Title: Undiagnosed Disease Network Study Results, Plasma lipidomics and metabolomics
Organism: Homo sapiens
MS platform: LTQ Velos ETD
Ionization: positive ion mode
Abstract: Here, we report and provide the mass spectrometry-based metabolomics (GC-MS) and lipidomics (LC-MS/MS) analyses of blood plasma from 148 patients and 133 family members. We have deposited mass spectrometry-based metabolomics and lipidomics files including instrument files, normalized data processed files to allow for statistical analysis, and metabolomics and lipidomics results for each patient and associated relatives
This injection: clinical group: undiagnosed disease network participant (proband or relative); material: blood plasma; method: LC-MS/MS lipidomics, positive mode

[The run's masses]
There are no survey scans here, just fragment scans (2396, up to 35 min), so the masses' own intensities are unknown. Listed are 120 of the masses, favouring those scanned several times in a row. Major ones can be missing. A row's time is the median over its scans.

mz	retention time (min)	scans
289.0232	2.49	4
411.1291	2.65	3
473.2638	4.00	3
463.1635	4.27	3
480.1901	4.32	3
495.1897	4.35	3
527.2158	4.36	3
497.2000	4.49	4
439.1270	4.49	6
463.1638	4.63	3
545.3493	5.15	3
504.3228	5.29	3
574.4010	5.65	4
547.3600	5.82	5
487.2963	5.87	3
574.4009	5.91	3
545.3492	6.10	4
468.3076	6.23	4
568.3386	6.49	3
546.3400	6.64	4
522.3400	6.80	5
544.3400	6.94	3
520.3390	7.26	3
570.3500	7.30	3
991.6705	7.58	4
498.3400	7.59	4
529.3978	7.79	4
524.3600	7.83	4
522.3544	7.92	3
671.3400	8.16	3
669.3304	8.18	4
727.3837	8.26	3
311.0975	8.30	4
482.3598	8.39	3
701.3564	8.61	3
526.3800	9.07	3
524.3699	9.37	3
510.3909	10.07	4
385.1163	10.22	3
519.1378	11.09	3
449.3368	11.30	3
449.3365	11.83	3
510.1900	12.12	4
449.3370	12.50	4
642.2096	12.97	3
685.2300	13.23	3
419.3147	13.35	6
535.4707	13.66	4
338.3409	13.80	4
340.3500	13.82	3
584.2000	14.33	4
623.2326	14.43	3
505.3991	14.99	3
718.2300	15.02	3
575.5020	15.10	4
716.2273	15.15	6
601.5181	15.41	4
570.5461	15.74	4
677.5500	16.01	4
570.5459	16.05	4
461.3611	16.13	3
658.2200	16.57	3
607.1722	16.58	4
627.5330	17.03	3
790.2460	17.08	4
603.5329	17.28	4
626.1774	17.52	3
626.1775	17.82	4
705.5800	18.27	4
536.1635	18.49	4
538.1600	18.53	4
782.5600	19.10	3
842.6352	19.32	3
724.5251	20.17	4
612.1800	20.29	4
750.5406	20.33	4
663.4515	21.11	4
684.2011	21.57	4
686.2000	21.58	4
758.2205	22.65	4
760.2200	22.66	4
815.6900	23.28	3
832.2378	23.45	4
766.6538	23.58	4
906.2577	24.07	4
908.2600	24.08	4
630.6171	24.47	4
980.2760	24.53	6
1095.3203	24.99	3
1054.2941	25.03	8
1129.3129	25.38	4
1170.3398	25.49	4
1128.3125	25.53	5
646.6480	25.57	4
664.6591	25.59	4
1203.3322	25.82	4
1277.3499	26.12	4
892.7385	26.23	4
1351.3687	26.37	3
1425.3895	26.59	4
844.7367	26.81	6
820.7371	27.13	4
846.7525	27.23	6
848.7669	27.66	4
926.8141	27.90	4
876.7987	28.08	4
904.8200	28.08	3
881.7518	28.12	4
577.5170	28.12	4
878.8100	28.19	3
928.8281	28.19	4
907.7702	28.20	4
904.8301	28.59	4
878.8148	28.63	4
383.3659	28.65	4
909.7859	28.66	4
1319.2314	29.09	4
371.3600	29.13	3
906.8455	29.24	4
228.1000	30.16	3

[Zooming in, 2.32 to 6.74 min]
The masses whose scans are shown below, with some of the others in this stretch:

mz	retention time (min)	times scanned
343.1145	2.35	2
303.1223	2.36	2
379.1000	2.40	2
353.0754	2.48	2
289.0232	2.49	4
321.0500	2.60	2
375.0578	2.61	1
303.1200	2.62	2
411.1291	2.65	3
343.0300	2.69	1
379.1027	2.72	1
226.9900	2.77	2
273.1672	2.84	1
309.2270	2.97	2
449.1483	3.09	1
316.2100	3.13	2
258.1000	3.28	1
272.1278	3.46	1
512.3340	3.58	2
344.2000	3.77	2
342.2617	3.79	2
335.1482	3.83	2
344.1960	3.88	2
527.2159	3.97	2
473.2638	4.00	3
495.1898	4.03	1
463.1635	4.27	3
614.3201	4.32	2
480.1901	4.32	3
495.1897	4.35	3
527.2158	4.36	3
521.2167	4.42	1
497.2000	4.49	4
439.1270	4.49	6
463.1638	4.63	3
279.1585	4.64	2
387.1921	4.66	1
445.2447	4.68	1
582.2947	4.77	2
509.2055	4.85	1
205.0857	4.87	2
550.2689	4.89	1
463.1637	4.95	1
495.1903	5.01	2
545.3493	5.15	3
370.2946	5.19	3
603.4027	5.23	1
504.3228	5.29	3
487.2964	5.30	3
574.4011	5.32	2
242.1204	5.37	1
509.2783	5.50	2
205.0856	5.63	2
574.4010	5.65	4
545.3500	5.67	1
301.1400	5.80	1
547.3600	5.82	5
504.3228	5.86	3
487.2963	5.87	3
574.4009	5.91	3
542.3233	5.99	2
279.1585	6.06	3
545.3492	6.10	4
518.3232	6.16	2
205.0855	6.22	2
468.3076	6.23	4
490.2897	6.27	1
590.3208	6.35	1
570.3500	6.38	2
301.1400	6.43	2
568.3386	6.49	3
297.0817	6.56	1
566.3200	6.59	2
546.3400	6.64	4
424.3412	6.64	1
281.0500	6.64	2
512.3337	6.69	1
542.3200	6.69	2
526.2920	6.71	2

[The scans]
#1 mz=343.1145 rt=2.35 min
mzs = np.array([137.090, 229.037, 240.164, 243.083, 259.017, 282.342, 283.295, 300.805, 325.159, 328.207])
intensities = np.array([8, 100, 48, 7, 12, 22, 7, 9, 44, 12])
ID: Tentative composition C17H20NaO6+.

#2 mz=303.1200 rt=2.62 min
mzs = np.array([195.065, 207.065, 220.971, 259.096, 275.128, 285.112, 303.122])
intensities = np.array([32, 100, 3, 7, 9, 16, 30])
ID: Tentative composition C17H19O5+.
Chance of each structure for C17H20O6 [M+H-H2O]+: mycophenolic acid, COc1c(C)c2c(c(O)c1CC=C(C)CCC(=O)O)C(=O)OC2, p=28% | COc1c(CC=C(C)CCC(=O)O)c(O)c(C)c2c1C(=O)OC2, p=4% | other, p=68%
Peak assignments: 195.065 C10H11O4+ (C7H8O lost) | 207.065 C11H11O4+ (C6H8O lost) | 259.096 C15H15O4+ (C2H4O lost) | 275.128 C16H19O4+ (CO lost) | 285.112 C17H17O4+ (H2O lost) | 303.122 C17H19O5+ (precursor)

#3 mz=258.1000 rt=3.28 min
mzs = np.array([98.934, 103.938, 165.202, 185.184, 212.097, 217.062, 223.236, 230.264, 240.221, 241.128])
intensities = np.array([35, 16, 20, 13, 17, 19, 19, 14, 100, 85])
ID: Unknown.

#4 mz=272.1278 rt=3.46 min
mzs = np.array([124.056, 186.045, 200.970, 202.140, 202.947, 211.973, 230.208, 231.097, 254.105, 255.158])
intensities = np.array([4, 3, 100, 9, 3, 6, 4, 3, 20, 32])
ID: Ion formula C16H18NO3+; adduct and structure open. This scan alone may not settle the call. Some main peaks are unassigned, so the spectrum may be mixed.

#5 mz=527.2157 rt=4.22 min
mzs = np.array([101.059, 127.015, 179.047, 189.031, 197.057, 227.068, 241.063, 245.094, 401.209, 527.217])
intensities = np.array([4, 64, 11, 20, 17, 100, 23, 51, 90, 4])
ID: Likely formula C22H40O10P2 ([M+H]+, ion C22H41O10P2+).
Chance of each structure for C22H40O10P2 [M+H]+: COP(=O)(OC)OCC(CO)(CO)COP(=O)(OC)Oc1ccc(C(C)(C)C)cc1C(C)(C)C (in silico), p=14% | other, p=86%
Peak assignments: 127.015 C2H8O4P+ | 179.047 C6H12O4P+ | 189.031 C7H10O4P+ | 197.057 C6H14O5P+ | 227.068 C7H16O6P+ | 241.063 C11H14O4P+ | 245.094 C11H18O4P+ | 401.209 C20H34O6P+ (C2H7O4P lost) | 527.217 C22H41O10P2+ (precursor)

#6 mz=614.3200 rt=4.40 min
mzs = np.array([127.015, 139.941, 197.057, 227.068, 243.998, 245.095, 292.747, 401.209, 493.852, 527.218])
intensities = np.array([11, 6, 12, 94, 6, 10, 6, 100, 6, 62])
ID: Formula candidates: C27H54NO10P2+, score 0.22; C32H50NNaO7P+, score 0.16.

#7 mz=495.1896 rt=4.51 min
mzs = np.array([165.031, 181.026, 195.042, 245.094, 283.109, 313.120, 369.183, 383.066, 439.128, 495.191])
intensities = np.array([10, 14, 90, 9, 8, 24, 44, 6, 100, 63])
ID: Formula candidates: C21H37O9P2+, score 0.69. If right, neutral C21H36O9P2, [M+H]+. Assuming C21H37O9P2+: assigned ions: 439.128 C17H29O9P2+, 383.066 C13H21O9P2+, 369.183 C19H30O5P+, 313.120 C15H22O5P+, 283.109 C14H20O4P+, 245.094 C11H18O4P+, 195.042 C6H12O5P+, 181.026 C5H10O5P+, 165.031 C5H10O4P+. Neutral losses: C4H8 to 439.128.

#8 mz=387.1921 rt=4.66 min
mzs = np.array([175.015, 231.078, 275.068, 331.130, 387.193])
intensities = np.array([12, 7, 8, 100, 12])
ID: Formula candidates: C19H32O6P+, score 0.51. If right, neutral C19H31O6P, [M+H]+. Assuming C19H32O6P+: peaks explained: 331.130 C15H24O6P+, 275.068 C11H16O6P+, 231.078 C10H16O4P+, 175.015 C6H8O4P+. Neutral losses: C4H8 to 331.130.

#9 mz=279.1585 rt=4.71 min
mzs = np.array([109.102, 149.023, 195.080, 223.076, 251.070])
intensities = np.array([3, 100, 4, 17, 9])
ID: Likely formula C16H22O4 ([M+H]+, ion C16H23O4+). Likely class: Benzene and substituted derivatives. This scan alone may not settle the call.
Chance of each structure for C16H22O4 [M+H]+: Dibutyl phthalate, CCCCOC(=O)c1ccccc1C(=O)OCCCC, p=8% | Diisobutyl phthalate, CC(C)COC(=O)c1ccccc1C(=O)OCC(C)C, p=4% | other, p=88%
Peak assignments: 149.023 C8H5O3+ (C8H18O lost) | 195.080 C14H11O+

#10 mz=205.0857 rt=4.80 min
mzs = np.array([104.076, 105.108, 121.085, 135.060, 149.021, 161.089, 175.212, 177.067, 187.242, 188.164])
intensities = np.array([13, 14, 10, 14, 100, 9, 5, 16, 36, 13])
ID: Tentative composition C12H13O3+. This scan alone may not settle the call. Some main peaks are unassigned, so the spectrum may be mixed.

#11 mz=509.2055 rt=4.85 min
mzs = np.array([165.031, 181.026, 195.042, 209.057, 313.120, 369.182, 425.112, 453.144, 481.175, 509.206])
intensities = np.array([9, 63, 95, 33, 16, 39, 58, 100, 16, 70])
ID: Tentative composition C22H39O9P2+. Another ion of the same compound would help confirm this.
Peak assignments: 165.031 C5H10O4P+ | 181.026 C5H10O5P+ | 195.042 C6H12O5P+ | 209.057 C7H14O5P+ | 313.120 C15H22O5P+ (C7H17O4P lost) | 369.182 C19H30O5P+ (C3H9O4P lost) | 425.112 C16H27O9P2+ (C6H12 lost) | 453.144 C18H31O9P2+ (C4H8 lost) | 481.175 C20H35O9P2+ (C2H4 lost) | 509.206 C22H39O9P2+ (precursor)

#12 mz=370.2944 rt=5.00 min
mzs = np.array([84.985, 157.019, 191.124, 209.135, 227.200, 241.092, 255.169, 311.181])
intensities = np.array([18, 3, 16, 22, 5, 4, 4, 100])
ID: Ion formula C21H40NO4+; adduct and structure open. This scan alone may not settle the call. Some main peaks are unassigned, so the spectrum may be mixed.

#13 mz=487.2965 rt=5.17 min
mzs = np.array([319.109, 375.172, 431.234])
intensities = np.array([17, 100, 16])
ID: [M+H]+ of C29H43O4P; best candidate, uncertain: CC(C)(C)c1cc2c(c(C(C)(C)C)c1)OP(=O)(O)Oc1c(cc(C(C)(C)C)cc1C(C)(C)C)C2. Likely class: Organic phosphoric acids and derivatives.
Chance of each structure for C29H43O4P [M+H]+: CC(C)(C)c1cc2c(c(C(C)(C)C)c1)OP(=O)(O)Oc1c(cc(C(C)(C)C)cc1C(C)(C)C)C2, p=54% | CC(C)(C)c1ccc2c(C(C)(C)C)c1Cc1c(C(C)(C)C)ccc(c1C(C)(C)C)OP(=O)(O)O2, p=4% | COP1(=O)Oc2c(cc(C(C)(C)C)cc2C(C)(C)C)-c2cc(C(C)(C)C)cc(C(C)(C)C)c2O1, p=4% | CC(C)(C)c1cc2c(c(C(C)(C)C)c1)Cc1c(cc(C(C)(C)C)cc1C(C)(C)C)OP(=O)(O)O2, p=4% | other, p=34%
Peak assignments: 319.109 C17H20O4P+ (C12H24 lost) | 375.172 C21H28O4P+ (C8H16 lost) | 431.234 C25H36O4P+ (C4H8 lost)

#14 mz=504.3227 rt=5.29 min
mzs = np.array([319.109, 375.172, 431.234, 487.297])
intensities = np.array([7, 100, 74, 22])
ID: Appears at about the same time as scan 13, and together they fit one molecule, C29H43O4P, as [M+H]+ there and [M+NH4]+ here. So this ion is probably C29H47NO4P+.
Chance of each structure for C29H43O4P [M+NH4]+: CC(C)(C)c1cc2c(c(C(C)(C)C)c1)OP(=O)(O)Oc1c(cc(C(C)(C)C)cc1C(C)(C)C)C2, p=47% | other, p=53%
Peak assignments: 319.109 C17H20O4P+ (C12H27N lost) | 375.172 C21H28O4P+ (C8H19N lost) | 431.234 C25H36O4P+ (C4H11N lost) | 487.297 C29H44O4P+ (NH3 lost)

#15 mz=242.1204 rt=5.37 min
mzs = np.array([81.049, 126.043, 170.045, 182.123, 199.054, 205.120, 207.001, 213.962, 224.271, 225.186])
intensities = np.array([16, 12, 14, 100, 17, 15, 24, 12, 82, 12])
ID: Tentative composition C12H20NO2S+. This scan alone may not settle the call. Some main peaks are unassigned, so the spectrum may be mixed.

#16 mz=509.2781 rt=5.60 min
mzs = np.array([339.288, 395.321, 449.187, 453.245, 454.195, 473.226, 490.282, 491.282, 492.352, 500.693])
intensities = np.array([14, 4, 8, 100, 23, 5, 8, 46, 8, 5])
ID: Tentative composition C29H43NaO4P+. Another ion of the same compound would help confirm this.

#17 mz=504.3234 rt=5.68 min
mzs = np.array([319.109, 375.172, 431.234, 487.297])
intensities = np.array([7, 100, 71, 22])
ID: Tentative composition C29H47NO4P+.
Chance of each structure for C29H43O4P [M+NH4]+: CC(C)(C)c1cc2c(c(C(C)(C)C)c1)OP(=O)(O)Oc1c(cc(C(C)(C)C)cc1C(C)(C)C)C2, p=47% | other, p=53%
Peak assignments: 319.109 C17H20O4P+ (C12H27N lost) | 375.172 C21H28O4P+ (C8H19N lost) | 431.234 C25H36O4P+ (C4H11N lost) | 487.297 C29H44O4P+ (NH3 lost)

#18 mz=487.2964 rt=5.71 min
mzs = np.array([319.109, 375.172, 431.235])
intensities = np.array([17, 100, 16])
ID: [M+H]+ of C29H43O4P; best candidate, uncertain: CC(C)(C)c1cc2c(c(C(C)(C)C)c1)OP(=O)(O)Oc1c(cc(C(C)(C)C)cc1C(C)(C)C)C2. Likely class: Organic phosphoric acids and derivatives.
Chance of each structure for C29H43O4P [M+H]+: CC(C)(C)c1cc2c(c(C(C)(C)C)c1)OP(=O)(O)Oc1c(cc(C(C)(C)C)cc1C(C)(C)C)C2, p=54% | CC(C)(C)c1ccc2c(C(C)(C)C)c1Cc1c(C(C)(C)C)ccc(c1C(C)(C)C)OP(=O)(O)O2, p=4% | COP1(=O)Oc2c(cc(C(C)(C)C)cc2C(C)(C)C)-c2cc(C(C)(C)C)cc(C(C)(C)C)c2O1, p=4% | CC(C)(C)c1cc2c(c(C(C)(C)C)c1)Cc1c(cc(C(C)(C)C)cc1C(C)(C)C)OP(=O)(O)O2, p=4% | other, p=34%
Peak assignments: 319.109 C17H20O4P+ (C12H24 lost) | 375.172 C21H28O4P+ (C8H16 lost) | 431.235 C25H36O4P+ (C4H8 lost)

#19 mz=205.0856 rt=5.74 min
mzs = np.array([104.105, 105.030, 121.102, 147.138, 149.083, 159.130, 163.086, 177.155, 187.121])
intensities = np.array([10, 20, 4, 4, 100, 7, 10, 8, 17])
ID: Tentative composition C12H13O3+. This scan alone may not settle the call. Some main peaks are unassigned, so the spectrum may be mixed.

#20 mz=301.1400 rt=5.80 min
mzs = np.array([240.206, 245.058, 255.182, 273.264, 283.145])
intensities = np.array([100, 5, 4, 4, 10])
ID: Ion formula C16H22NaO4+; adduct and structure open. Another ion of the same compound would help confirm this.

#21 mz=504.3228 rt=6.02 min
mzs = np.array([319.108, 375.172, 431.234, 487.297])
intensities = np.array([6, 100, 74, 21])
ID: This mass peaks at the same time as that of scan 18, and the two masses fit one molecule, C29H43O4P, as [M+H]+ there and [M+NH4]+ here. That would make the ion C29H47NO4P+.
Chance of each structure for C29H43O4P [M+NH4]+: CC(C)(C)c1cc2c(c(C(C)(C)C)c1)OP(=O)(O)Oc1c(cc(C(C)(C)C)cc1C(C)(C)C)C2, p=47% | other, p=53%
Peak assignments: 319.108 C17H20O4P+ (C12H27N lost) | 375.172 C21H28O4P+ (C8H19N lost) | 431.234 C25H36O4P+ (C4H11N lost) | 487.297 C29H44O4P+ (NH3 lost)

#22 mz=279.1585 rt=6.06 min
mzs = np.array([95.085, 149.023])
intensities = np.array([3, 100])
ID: [M+H]+ of C16H22O4; a weak lead is Dibutyl phthalate, CCCCOC(=O)c1ccccc1C(=O)OCCCC or something close to it. Likely class: Benzene and substituted derivatives.
Peak assignments: 149.023 C8H5O3+ (C8H18O lost)

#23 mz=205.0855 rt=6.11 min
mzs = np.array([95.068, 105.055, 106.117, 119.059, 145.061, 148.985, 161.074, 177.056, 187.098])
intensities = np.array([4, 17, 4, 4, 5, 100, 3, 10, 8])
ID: Tentative composition C12H13O3+. This scan alone may not settle the call. Some main peaks are unassigned, so the spectrum may be mixed.

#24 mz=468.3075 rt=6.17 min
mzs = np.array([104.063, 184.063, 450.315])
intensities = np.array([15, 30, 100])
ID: Ion formula C22H47NO7P+; adduct and structure open. This scan alone may not settle the call. Some main peaks are unassigned, so the spectrum may be mixed.

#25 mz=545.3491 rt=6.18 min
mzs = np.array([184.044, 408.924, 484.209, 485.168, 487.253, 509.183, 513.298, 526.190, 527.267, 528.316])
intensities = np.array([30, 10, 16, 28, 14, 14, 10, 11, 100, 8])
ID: Tentative composition C31H50N2O4P+. Another ion of the same compound would help confirm this.

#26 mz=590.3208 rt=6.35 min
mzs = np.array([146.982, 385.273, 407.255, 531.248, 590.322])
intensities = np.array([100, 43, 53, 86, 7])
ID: Probably LPC 22:6, C30H50NO7P, as [M+Na]+.
Peak assignments: 146.982 C2H5NaO4P+ | 385.273 C25H37O3+ | 531.248 C27H41NaO7P+ (C3H9N lost) | 590.322 C30H50NNaO7P+ (precursor)

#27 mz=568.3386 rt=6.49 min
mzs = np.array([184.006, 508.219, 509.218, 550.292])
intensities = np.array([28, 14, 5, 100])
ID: Ion formula C30H51NO7P+; adduct and structure open. This scan alone may not settle the call. Some main peaks are unassigned, so the spectrum may be mixed.

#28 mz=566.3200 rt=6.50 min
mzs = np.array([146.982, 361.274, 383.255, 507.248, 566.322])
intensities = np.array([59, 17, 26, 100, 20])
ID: Probably LPC 20:4, C28H50NO7P, as [M+Na]+.
Peak assignments: 146.982 C2H5NaO4P+ | 361.274 C23H37O3+ | 507.248 C25H41NaO7P+ (C3H9N lost) | 566.322 C28H50NNaO7P+ (precursor)

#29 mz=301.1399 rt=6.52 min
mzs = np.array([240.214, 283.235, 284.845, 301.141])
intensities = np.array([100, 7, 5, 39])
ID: Ion formula C16H22NaO4+; adduct and structure open. Another ion of the same compound would help confirm this.

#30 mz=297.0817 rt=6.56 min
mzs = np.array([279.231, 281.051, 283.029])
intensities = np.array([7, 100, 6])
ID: Reads as siloxane background ion. This scan alone may not settle the call.

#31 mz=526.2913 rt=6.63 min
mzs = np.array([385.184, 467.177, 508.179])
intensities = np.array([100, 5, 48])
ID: Ion formula C27H45NO7P+; adduct and structure open. This scan alone may not settle the call. Some main peaks are unassigned, so the spectrum may be mixed.

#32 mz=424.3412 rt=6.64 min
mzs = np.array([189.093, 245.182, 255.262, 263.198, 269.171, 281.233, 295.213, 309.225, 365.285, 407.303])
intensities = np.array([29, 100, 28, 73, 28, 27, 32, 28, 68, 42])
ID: Tentative composition C25H46NO4+.

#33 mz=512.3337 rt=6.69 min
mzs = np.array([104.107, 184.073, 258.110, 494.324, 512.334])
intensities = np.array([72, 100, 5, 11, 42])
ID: A weak lead: LPC 16:0;O, C24H50NO8P, [M+H]+.
Peak assignments: 104.107 C5H14NO+ | 184.073 C5H15NO4P+ | 258.110 C8H21NO6P+ | 494.324 C24H49NO7P+ (H2O lost) | 512.334 C24H51NO8P+ (precursor)

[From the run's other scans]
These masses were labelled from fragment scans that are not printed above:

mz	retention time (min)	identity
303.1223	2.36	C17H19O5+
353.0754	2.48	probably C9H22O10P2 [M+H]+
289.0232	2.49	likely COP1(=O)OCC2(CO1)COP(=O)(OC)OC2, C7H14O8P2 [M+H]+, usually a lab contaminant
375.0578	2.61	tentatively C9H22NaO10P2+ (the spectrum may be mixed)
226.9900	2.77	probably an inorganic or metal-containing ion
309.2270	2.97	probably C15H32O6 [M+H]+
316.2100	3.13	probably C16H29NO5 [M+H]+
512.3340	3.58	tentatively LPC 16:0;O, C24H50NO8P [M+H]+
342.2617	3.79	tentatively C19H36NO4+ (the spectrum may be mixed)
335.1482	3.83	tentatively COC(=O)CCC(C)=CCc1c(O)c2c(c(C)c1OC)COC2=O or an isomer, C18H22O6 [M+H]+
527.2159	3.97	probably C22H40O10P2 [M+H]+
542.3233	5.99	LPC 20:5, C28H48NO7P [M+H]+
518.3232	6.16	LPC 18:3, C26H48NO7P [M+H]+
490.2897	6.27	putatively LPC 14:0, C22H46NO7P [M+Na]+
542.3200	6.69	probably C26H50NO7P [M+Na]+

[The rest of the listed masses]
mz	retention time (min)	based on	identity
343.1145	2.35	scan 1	tentatively C17H20NaO6+
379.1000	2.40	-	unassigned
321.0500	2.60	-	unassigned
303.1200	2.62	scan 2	tentatively C17H19O5+
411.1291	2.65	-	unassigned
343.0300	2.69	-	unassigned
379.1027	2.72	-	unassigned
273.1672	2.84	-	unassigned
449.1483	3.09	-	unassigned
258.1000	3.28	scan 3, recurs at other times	unassigned (perhaps background, or a peak's tail)
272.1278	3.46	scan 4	probably C16H18NO3+ (the spectrum may be mixed)
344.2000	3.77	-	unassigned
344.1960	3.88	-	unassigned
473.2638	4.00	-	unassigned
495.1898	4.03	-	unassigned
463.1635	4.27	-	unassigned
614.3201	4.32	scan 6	unassigned
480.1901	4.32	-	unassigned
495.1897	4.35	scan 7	unassigned
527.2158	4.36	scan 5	probably C22H40O10P2 [M+H]+
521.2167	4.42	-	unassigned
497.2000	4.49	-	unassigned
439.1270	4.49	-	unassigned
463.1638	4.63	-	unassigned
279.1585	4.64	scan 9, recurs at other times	probably C16H22O4 [M+H]+ (perhaps background, or a peak's tail)
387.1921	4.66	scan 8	unassigned
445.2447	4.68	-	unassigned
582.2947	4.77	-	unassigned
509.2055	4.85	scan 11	tentatively C22H39O9P2+
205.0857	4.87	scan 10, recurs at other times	tentatively C12H13O3+ (the spectrum may be mixed) (perhaps background, or a peak's tail)
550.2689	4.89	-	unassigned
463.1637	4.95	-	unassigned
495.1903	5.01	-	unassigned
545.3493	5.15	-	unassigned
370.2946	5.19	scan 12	probably C21H40NO4+ (the spectrum may be mixed)
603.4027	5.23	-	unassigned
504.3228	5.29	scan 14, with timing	probably [M+NH4]+ of the molecule that gives 487.2964 (C29H43O4P), usually a lab contaminant
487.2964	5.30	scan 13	tentatively CC(C)(C)c1cc2c(c(C(C)(C)C)c1)OP(=O)(O)Oc1c(cc(C(C)(C)C)cc1C(C)(C)C)C2, C29H43O4P [M+H]+, usually a lab contaminant
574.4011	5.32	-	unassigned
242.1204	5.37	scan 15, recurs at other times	tentatively C12H20NO2S+ (the spectrum may be mixed) (perhaps background, or a peak's tail)
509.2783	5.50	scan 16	tentatively C29H43NaO4P+
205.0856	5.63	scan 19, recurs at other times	tentatively C12H13O3+ (the spectrum may be mixed) (perhaps background, or a peak's tail)
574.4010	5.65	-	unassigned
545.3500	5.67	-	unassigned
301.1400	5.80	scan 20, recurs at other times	probably C16H22NaO4+ (perhaps background, or a peak's tail)
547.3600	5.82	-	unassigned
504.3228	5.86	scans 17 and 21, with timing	probably [M+NH4]+ of the molecule that gives 487.2963 (C29H43O4P), usually a lab contaminant
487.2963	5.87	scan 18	tentatively CC(C)(C)c1cc2c(c(C(C)(C)C)c1)OP(=O)(O)Oc1c(cc(C(C)(C)C)cc1C(C)(C)C)C2, C29H43O4P [M+H]+, usually a lab contaminant
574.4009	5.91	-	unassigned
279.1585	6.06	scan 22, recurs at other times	tentatively Dibutyl phthalate or an isomer, C16H22O4 [M+H]+, usually a lab contaminant (perhaps background, or a peak's tail)
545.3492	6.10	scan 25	tentatively C31H50N2O4P+
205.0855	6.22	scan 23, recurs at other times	tentatively C12H13O3+ (the spectrum may be mixed) (perhaps background, or a peak's tail)
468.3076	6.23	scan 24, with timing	probably [M+H]+ of the molecule that gives 490.2897 (putatively LPC 14:0)
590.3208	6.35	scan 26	likely LPC 22:6, C30H50NO7P [M+Na]+
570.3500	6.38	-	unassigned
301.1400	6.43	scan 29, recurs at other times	probably C16H22NaO4+ (perhaps background, or a peak's tail)
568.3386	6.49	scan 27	probably C30H51NO7P+ (the spectrum may be mixed)
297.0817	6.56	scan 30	probably a siloxane background ion
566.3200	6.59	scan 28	likely LPC 20:4, C28H50NO7P [M+Na]+
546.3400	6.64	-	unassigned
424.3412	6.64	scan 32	tentatively C25H46NO4+
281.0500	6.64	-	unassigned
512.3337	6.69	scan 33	tentatively LPC 16:0;O, C24H50NO8P [M+H]+
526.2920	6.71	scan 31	probably C27H45NO7P+ (the spectrum may be mixed)

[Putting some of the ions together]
- At 5.30 min, 2 masses probably come from one molecule, tentatively CC(C)(C)c1cc2c(c(C(C)(C)C)c1)OP(=O)(O)Oc1c(cc(C(C)(C)C)cc1C(C)(C)C)C2 (C29H43O4P), usually a lab contaminant: 487.2964 [M+H]+ and 504.3228 [M+NH4]+.
- At 5.87 min, 2 masses probably come from one molecule, tentatively CC(C)(C)c1cc2c(c(C(C)(C)C)c1)OP(=O)(O)Oc1c(cc(C(C)(C)C)cc1C(C)(C)C)C2 (C29H43O4P), usually a lab contaminant: 487.2963 [M+H]+ and 504.3228 [M+NH4]+.
- At 6.27 min, 2 masses probably come from one molecule, putatively LPC 14:0 (C22H46NO7P): 490.2897 [M+Na]+ and 468.3076 [M+H]+.